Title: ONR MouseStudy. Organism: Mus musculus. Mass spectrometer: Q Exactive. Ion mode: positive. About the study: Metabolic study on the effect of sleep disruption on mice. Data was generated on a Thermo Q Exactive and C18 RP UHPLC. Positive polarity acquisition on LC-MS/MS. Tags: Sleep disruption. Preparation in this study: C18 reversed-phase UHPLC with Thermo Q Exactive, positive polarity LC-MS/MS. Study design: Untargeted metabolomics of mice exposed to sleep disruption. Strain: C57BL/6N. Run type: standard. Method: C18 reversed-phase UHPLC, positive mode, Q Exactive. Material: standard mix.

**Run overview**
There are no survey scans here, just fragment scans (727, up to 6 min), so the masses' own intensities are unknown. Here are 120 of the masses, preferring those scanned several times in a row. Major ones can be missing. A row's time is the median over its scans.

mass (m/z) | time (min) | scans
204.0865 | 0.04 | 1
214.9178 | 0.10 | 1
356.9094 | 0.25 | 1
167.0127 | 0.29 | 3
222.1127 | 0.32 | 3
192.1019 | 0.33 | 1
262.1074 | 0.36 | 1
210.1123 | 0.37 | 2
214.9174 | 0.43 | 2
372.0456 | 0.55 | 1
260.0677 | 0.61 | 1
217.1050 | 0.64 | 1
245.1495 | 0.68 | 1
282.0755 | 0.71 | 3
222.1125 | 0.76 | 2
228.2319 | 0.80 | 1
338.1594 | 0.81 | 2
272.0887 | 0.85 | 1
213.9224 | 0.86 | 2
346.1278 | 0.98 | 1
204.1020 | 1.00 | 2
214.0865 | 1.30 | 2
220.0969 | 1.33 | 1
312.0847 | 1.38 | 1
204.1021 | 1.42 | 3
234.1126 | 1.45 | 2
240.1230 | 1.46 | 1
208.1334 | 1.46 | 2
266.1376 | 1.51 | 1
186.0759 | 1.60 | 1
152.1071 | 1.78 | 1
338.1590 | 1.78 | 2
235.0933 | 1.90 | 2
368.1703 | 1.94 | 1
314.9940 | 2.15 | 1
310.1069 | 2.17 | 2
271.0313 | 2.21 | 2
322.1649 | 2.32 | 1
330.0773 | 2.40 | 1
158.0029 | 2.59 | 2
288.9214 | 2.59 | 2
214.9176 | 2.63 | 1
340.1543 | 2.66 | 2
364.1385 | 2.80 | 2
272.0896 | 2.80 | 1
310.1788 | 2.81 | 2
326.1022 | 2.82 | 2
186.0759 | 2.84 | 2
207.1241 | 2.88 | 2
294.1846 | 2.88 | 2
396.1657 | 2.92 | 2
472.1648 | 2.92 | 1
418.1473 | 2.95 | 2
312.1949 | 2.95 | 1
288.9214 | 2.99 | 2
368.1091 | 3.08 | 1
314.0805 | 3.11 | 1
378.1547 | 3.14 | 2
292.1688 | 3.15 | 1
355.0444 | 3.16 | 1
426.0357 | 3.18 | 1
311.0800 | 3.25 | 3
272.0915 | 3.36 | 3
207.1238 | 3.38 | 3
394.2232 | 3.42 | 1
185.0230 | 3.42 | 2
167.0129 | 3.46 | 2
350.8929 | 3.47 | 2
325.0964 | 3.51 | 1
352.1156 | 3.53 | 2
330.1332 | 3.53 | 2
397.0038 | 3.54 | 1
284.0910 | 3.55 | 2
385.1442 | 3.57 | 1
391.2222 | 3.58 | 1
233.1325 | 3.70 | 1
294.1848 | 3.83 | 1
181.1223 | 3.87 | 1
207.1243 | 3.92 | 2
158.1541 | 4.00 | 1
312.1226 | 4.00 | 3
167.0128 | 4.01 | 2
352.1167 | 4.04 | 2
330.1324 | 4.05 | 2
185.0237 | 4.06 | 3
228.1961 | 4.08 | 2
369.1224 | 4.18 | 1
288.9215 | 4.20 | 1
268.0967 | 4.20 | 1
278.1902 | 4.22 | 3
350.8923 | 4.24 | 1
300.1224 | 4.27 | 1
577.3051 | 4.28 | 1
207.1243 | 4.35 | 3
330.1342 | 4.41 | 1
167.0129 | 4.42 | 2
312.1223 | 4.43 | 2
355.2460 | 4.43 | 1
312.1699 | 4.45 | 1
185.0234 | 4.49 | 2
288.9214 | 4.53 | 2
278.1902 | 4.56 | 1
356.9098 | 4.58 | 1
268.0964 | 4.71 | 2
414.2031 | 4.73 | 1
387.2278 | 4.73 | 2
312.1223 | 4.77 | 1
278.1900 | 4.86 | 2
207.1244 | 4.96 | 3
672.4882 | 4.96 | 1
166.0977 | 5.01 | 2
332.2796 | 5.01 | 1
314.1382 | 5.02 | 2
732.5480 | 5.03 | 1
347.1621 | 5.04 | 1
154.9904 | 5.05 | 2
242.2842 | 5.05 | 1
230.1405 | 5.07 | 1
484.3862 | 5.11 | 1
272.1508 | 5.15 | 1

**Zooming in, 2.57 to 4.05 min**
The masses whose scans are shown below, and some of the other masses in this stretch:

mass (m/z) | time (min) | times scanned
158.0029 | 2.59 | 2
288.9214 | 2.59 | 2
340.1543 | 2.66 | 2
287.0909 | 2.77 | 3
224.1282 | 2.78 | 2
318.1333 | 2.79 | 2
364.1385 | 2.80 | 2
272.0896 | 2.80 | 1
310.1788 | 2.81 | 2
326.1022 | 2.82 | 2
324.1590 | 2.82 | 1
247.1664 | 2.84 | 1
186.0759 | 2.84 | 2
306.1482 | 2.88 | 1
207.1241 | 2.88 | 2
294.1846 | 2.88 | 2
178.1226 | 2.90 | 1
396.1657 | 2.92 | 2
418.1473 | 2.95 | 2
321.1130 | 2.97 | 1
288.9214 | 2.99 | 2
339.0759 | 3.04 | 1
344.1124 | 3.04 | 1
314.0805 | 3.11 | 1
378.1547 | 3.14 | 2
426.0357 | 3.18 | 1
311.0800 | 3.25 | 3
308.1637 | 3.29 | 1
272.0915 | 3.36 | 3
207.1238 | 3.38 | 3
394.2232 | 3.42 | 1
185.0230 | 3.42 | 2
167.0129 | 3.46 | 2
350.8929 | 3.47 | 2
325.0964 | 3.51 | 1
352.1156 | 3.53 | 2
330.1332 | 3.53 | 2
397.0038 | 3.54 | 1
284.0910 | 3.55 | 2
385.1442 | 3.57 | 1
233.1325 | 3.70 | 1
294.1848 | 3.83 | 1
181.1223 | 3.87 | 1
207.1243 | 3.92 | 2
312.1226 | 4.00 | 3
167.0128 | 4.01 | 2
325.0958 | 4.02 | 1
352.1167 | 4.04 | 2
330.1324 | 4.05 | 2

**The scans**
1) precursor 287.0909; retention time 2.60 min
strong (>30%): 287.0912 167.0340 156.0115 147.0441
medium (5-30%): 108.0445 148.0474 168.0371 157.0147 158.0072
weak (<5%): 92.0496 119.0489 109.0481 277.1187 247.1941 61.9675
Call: C16H15O5+; most likely C16H14O5 as [M+H]+. No structure assigned. Confidence 0.97.
Chance of each structure for C16H14O5 [M+H]+:
- Sakuranetin, COc1cc(O)c2c(c1)OC(c1ccc(O)cc1)CC2=O: 0.32
- something else: 0.68
Peaks:
- 119.0489 C8H7O+
- 147.0441 C9H7O2+
- 167.0340 C8H7O4+
- 287.0912 precursor

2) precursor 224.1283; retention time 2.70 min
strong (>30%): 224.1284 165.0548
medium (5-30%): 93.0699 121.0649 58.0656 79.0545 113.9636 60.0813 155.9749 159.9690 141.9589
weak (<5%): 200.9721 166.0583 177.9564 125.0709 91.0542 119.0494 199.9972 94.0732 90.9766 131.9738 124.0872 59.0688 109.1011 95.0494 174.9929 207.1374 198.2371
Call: Composition C12H18NO3+; not identified further. Confidence 1.00.
Peaks:
- 58.0656 C3H8N+
- 60.0813 C3H10N+
- 79.0545 C6H7+
- 91.0542 C7H7+
- 93.0699 C7H9+
- 119.0494 C8H7O+
- 121.0649 C8H9O+
- 165.0548 C9H9O3+ (C3H9N lost)
- 224.1284 precursor

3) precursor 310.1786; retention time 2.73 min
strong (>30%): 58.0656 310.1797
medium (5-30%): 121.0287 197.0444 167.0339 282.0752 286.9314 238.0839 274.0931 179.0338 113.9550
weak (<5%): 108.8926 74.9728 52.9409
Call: Composition C20H24NO2+; not identified further. Confidence 0.95.
Peaks:
- 58.0656 C3H8N+
- 121.0287 C7H5O2+
- 310.1797 precursor

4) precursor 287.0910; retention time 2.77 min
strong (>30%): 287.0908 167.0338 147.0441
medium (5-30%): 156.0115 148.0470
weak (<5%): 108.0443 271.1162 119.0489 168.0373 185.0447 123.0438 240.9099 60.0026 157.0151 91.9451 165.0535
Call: C16H15O5+; most likely C16H14O5 as [M+H]+. No structure assigned. Confidence 0.96.
Chance of each structure for C16H14O5 [M+H]+:
- Sakuranetin, COc1cc(O)c2c(c1)OC(c1ccc(O)cc1)CC2=O: 0.32
- something else: 0.68
Peaks:
- 147.0441 C9H7O2+
- 167.0338 C8H7O4+
- 287.0908 precursor

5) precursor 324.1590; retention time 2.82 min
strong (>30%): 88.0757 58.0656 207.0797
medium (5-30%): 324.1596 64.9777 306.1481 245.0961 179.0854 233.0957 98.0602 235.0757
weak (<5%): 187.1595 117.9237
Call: C20H22NO3+; most likely C20H21NO3 as [M+H]+. No structure assigned. Confidence 0.86.
Peaks:
- 58.0656 C3H8N+
- 88.0757 C4H10NO+
- 98.0602 C5H8NO+
- 179.0854 C14H11+
- 207.0797 C15H11O+
- 233.0957 C17H13O+ (C3H9NO2 lost)
- 235.0757 C16H11O2+ (C4H11NO lost)
- 245.0961 C18H13O+
- 306.1481 C20H20NO2+ (H2O lost)
- 324.1596 precursor

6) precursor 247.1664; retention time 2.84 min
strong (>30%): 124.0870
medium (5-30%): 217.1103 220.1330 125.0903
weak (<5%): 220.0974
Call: Composition C12H19N6+; not identified further. Confidence 0.95.
Peaks:
- 124.0870 C6H10N3+

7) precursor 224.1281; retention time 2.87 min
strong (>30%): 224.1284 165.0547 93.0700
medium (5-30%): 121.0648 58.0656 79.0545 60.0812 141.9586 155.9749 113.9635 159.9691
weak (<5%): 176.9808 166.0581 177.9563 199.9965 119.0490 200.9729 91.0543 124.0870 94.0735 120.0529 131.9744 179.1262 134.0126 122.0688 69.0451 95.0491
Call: Composition C12H18NO3+; not identified further. Confidence 1.00.
Peaks:
- 58.0656 C3H8N+
- 60.0812 C3H10N+
- 79.0545 C6H7+
- 91.0543 C7H7+
- 93.0700 C7H9+
- 119.0490 C8H7O+
- 121.0648 C8H9O+
- 165.0547 C9H9O3+ (C3H9N lost)
- 224.1284 precursor

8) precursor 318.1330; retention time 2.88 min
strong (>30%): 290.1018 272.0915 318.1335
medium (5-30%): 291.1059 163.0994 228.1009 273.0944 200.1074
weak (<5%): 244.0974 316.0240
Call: C17H20NO5+; most likely C17H19NO5 as [M+H]+. No structure assigned. Confidence 0.88.
Peaks:
- 163.0994 C10H13NO+•
- 200.1074 C13H14NO+
- 228.1009 C14H14NO2+ (C3H6O3 lost)
- 272.0915 C15H14NO4+ (C2H6O lost)
- 290.1018 C15H16NO5+ (C2H4 lost)
- 318.1335 precursor

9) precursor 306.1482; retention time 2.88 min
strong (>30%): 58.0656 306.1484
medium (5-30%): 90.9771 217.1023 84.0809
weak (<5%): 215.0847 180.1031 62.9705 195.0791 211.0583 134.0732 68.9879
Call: Appears at about the same time as scan 5, and together they fit one molecule, C20H21NO3, as [M+H]+ there and [M+H-H2O]+ here. That would make the ion C20H20NO2+.
Peaks:
- 58.0656 C3H8N+
- 84.0809 C5H10N+
- 217.1023 C17H13+ (C3H7NO2 lost)
- 306.1484 precursor

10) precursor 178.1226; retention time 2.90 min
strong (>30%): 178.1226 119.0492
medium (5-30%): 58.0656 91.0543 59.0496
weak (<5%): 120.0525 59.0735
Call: Composition C11H16NO+; not identified further. Confidence 1.00. Likely class: Benzene and substituted derivatives.
Chance of each structure for C11H16NO [M]+:
- (3-formylphenyl)methyl-trimethylazanium, C[N+](C)(C)Cc1cccc(C=O)c1: 0.34
- (2-formylphenyl)methyl-trimethylazanium, C[N+](C)(C)Cc1ccccc1C=O: 0.27
- trimethyl(phenacyl)azanium, C[N+](C)(C)CC(=O)c1ccccc1: 0.16
- (4-formylphenyl)methyl-trimethylazanium, C[N+](C)(C)Cc1ccc(C=O)cc1: 0.04
- something else: 0.19
Peaks:
- 58.0656 C3H8N+
- 59.0496 C3H7O+
- 91.0543 C7H7+ (C4H9NO lost)
- 119.0492 C8H7O+ (C3H9N lost)
- 178.1226 precursor

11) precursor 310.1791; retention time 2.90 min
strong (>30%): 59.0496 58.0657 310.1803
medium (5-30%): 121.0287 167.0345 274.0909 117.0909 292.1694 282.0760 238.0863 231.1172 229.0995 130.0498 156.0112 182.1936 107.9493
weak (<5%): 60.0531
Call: Composition C20H24NO2+; not identified further. Confidence 0.96.
Peaks:
- 58.0657 C3H8N+
- 59.0496 C3H7O+
- 117.0909 C6H13O2+
- 121.0287 C7H5O2+
- 231.1172 C18H15+
- 238.0863 C15H12NO2+ (C5H12 lost)
- 292.1694 C20H22NO+ (H2O lost)
- 310.1803 precursor

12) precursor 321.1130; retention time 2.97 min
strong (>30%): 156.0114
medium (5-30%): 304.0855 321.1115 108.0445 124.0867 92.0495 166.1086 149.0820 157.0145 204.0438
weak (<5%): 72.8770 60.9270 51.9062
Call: C13H17N6O2S+; most likely C13H16N6O2S as [M+H]+. No structure assigned. Confidence 0.91. Likely class: Benzene and substituted derivatives.
Chance of each structure for C13H16N6O2S [M+H]+:
- Cc1cc(C)nc(NC(N)=NS(=O)(=O)c2ccc(N)cc2)n1 (in silico): 0.23
- something else: 0.77
Peaks:
- 92.0495 C6H6N+
- 108.0445 C6H6NO+
- 124.0867 C6H10N3+
- 149.0820 C7H9N4+
- 156.0114 C6H6NO2S+
- 166.1086 C7H12N5+
- 304.0855 C13H14N5O2S+ (NH3 lost)
- 321.1115 precursor

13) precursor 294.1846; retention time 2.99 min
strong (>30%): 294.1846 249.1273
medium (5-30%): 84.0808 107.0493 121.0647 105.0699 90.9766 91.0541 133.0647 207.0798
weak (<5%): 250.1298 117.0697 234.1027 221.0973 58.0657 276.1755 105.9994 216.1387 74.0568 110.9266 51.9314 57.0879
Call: C20H24NO+; most likely C20H23NO as [M+H]+. No structure assigned. Confidence 0.92. Likely class: Dibenzocycloheptenes.
Chance of each structure for C20H23NO [M+H]+:
- CN(C)CCC=C1c2ccccc2CCc2cc(O)ccc21: 0.22
- CN(C)CCC=C1c2ccccc2CCc2ccc(O)cc21: 0.10
- CN(C)CCC=C1c2ccccc2CCc2c(O)cccc21 (in silico): 0.03
- something else: 0.65
Peaks:
- 58.0657 C3H8N+
- 84.0808 C5H10N+
- 91.0541 C7H7+
- 105.0699 C8H9+
- 107.0493 C7H7O+
- 117.0697 C9H9+
- 121.0647 C8H9O+
- 133.0647 C9H9O+
- 207.0798 C15H11O+ (C5H13N lost)
- 216.1387 C14H18NO+ (C6H6 lost)
- 249.1273 C18H17O+ (C2H7N lost)
- 276.1755 C20H22N+ (H2O lost)
- 294.1846 precursor

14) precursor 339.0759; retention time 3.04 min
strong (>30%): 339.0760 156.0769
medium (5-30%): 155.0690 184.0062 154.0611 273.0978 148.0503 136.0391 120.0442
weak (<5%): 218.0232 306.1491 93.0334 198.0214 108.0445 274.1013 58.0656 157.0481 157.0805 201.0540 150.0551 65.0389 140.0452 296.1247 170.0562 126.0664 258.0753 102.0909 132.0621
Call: C13H15N4O5S+; most likely C13H14N4O5S as [M+H]+. No structure assigned. Confidence 1.00. Likely class: Benzene and substituted derivatives.
Chance of each structure for C13H14N4O5S [M+H]+:
- COc1cc(NS(=O)(=O)c2ccc(NC=O)cc2)nc(OC)n1: 0.49
- COc1cc(OC)nc(NS(=O)(=O)c2ccc(NC=O)cc2)n1 (in silico): 0.06
- something else: 0.45
Peaks:
- 58.0656 C3H8N+
- 65.0389 C5H5+
- 93.0334 C6H5O+
- 108.0445 C6H6NO+
- 120.0442 C7H6NO+
- 136.0391 C7H6NO2+
- 148.0503 C7H6N3O+
- 154.0611 C6H8N3O2+
- 155.0690 C6H9N3O2+•
- 156.0769 C6H10N3O2+
- 184.0062 C7H6NO3S+
- 198.0214 C8H8NO3S+
- 218.0232 C6H8N3O4S+
- 273.0978 C13H13N4O3+ (H2O2S lost)
- 339.0760 precursor

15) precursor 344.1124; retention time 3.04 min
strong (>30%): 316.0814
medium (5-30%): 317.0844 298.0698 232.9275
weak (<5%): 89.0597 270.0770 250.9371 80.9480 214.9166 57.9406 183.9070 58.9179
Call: C18H18NO6+; most likely C18H17NO6 as [M+H]+. No structure assigned. Confidence 0.76.
Peaks:
- 89.0597 C4H9O2+
- 298.0698 C16H12NO5+ (C2H6O lost)
- 316.0814 C16H14NO6+ (C2H4 lost)

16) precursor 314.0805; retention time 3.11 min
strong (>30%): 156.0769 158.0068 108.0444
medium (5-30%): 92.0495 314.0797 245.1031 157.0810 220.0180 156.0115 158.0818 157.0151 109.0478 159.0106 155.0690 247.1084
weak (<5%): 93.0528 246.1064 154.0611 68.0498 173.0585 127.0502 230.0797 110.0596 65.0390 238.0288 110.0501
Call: Small ions: 158.0818 C7H12NO3+, 156.0769 C6H10N3O2+, 108.0444 C6H6NO+, 92.0495 C6H6N+. No confident formula. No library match.

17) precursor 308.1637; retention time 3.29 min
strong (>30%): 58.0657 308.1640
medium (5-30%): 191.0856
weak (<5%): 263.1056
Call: Composition C20H22NO2+; not identified further. Confidence 0.96.
Peaks:
- 58.0657 C3H8N+
- 191.0856 C15H11+
- 308.1640 precursor

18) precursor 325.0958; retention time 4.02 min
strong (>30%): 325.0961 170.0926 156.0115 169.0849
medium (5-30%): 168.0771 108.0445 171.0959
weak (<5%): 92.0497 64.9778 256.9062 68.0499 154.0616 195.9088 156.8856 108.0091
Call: Level 3: related to the [M+H]+ ion of Sulfametomidine, COc1cc(NS(=O)(=O)c2ccc(N)cc2)nc(C)n1, with +CH2O (+30.0106 Da). Likely C13H16N4O4S, observed as [M+H]+. The scaffold is a hypothesis.
Peaks:
- 68.0499 C4H6N+
- 92.0497 C6H6N+
- 108.0445 C6H6NO+
- 156.0115 C6H6NO2S+
- 168.0771 C7H10N3O2+
- 169.0849 C7H11N3O2+•
- 170.0926 C7H12N3O2+
- 325.0961 precursor

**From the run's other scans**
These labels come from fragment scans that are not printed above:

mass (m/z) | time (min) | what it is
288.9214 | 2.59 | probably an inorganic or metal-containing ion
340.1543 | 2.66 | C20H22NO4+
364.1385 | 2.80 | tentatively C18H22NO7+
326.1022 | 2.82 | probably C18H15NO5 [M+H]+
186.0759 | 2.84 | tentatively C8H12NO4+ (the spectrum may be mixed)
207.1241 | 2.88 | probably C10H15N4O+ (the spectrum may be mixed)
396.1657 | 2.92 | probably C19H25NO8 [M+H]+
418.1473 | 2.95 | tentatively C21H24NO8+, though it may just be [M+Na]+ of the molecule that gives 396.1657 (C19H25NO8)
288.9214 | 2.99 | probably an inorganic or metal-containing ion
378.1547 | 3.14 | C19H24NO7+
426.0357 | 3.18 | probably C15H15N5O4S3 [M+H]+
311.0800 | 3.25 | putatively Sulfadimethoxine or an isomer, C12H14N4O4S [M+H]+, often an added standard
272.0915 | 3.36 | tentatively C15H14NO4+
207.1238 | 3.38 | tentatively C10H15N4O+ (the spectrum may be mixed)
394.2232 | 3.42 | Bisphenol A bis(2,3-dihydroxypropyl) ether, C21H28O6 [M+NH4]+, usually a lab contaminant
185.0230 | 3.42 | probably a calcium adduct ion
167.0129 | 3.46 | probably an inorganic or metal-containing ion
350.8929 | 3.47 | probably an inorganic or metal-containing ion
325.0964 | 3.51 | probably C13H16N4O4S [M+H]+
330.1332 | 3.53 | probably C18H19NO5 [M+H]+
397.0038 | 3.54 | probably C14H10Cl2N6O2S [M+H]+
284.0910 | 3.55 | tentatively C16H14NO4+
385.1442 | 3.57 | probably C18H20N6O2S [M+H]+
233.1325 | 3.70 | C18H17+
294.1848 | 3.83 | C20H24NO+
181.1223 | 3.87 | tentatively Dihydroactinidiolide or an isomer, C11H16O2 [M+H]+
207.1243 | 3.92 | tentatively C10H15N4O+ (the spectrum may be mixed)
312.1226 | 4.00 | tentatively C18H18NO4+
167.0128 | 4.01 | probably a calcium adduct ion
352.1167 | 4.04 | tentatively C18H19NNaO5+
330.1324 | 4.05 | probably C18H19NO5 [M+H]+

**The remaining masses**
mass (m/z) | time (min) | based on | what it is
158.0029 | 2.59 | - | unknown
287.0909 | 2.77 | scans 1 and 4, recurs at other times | probably C16H14O5 [M+H]+ (perhaps background, or a peak's tail)
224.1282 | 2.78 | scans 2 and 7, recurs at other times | C12H18NO3+ (perhaps background, or a peak's tail)
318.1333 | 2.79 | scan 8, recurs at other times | probably C17H19NO5 [M+H]+ (perhaps background, or a peak's tail)
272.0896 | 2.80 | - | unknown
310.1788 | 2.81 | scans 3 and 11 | C20H24NO2+
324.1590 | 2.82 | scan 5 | probably C20H21NO3 [M+H]+
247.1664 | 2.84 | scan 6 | C12H19N6+
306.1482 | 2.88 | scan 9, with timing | probably [M+H-H2O]+ of the molecule that gives 324.1590 (C20H21NO3)
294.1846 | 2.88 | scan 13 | probably C20H23NO [M+H]+
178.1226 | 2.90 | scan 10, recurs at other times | C11H16NO+ (perhaps background, or a peak's tail)
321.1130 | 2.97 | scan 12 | probably C13H16N6O2S [M+H]+
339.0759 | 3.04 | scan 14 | probably C13H14N4O5S [M+H]+
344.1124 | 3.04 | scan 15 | probably C18H17NO6 [M+H]+
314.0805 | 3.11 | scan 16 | unknown
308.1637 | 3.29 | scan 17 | C20H22NO2+
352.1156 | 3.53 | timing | probably [M+Na]+ of the molecule that gives 330.1332 (C18H19NO5)
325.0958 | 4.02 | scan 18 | probably C13H16N4O4S [M+H]+

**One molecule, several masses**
- At 2.82 min, 2 masses probably come from one molecule, C20H21NO3: 324.1590 [M+H]+ and 306.1482 [M+H-H2O]+.
- At 3.53 min, 2 masses probably come from one molecule, C18H19NO5: 330.1332 [M+H]+ and 352.1156 [M+Na]+.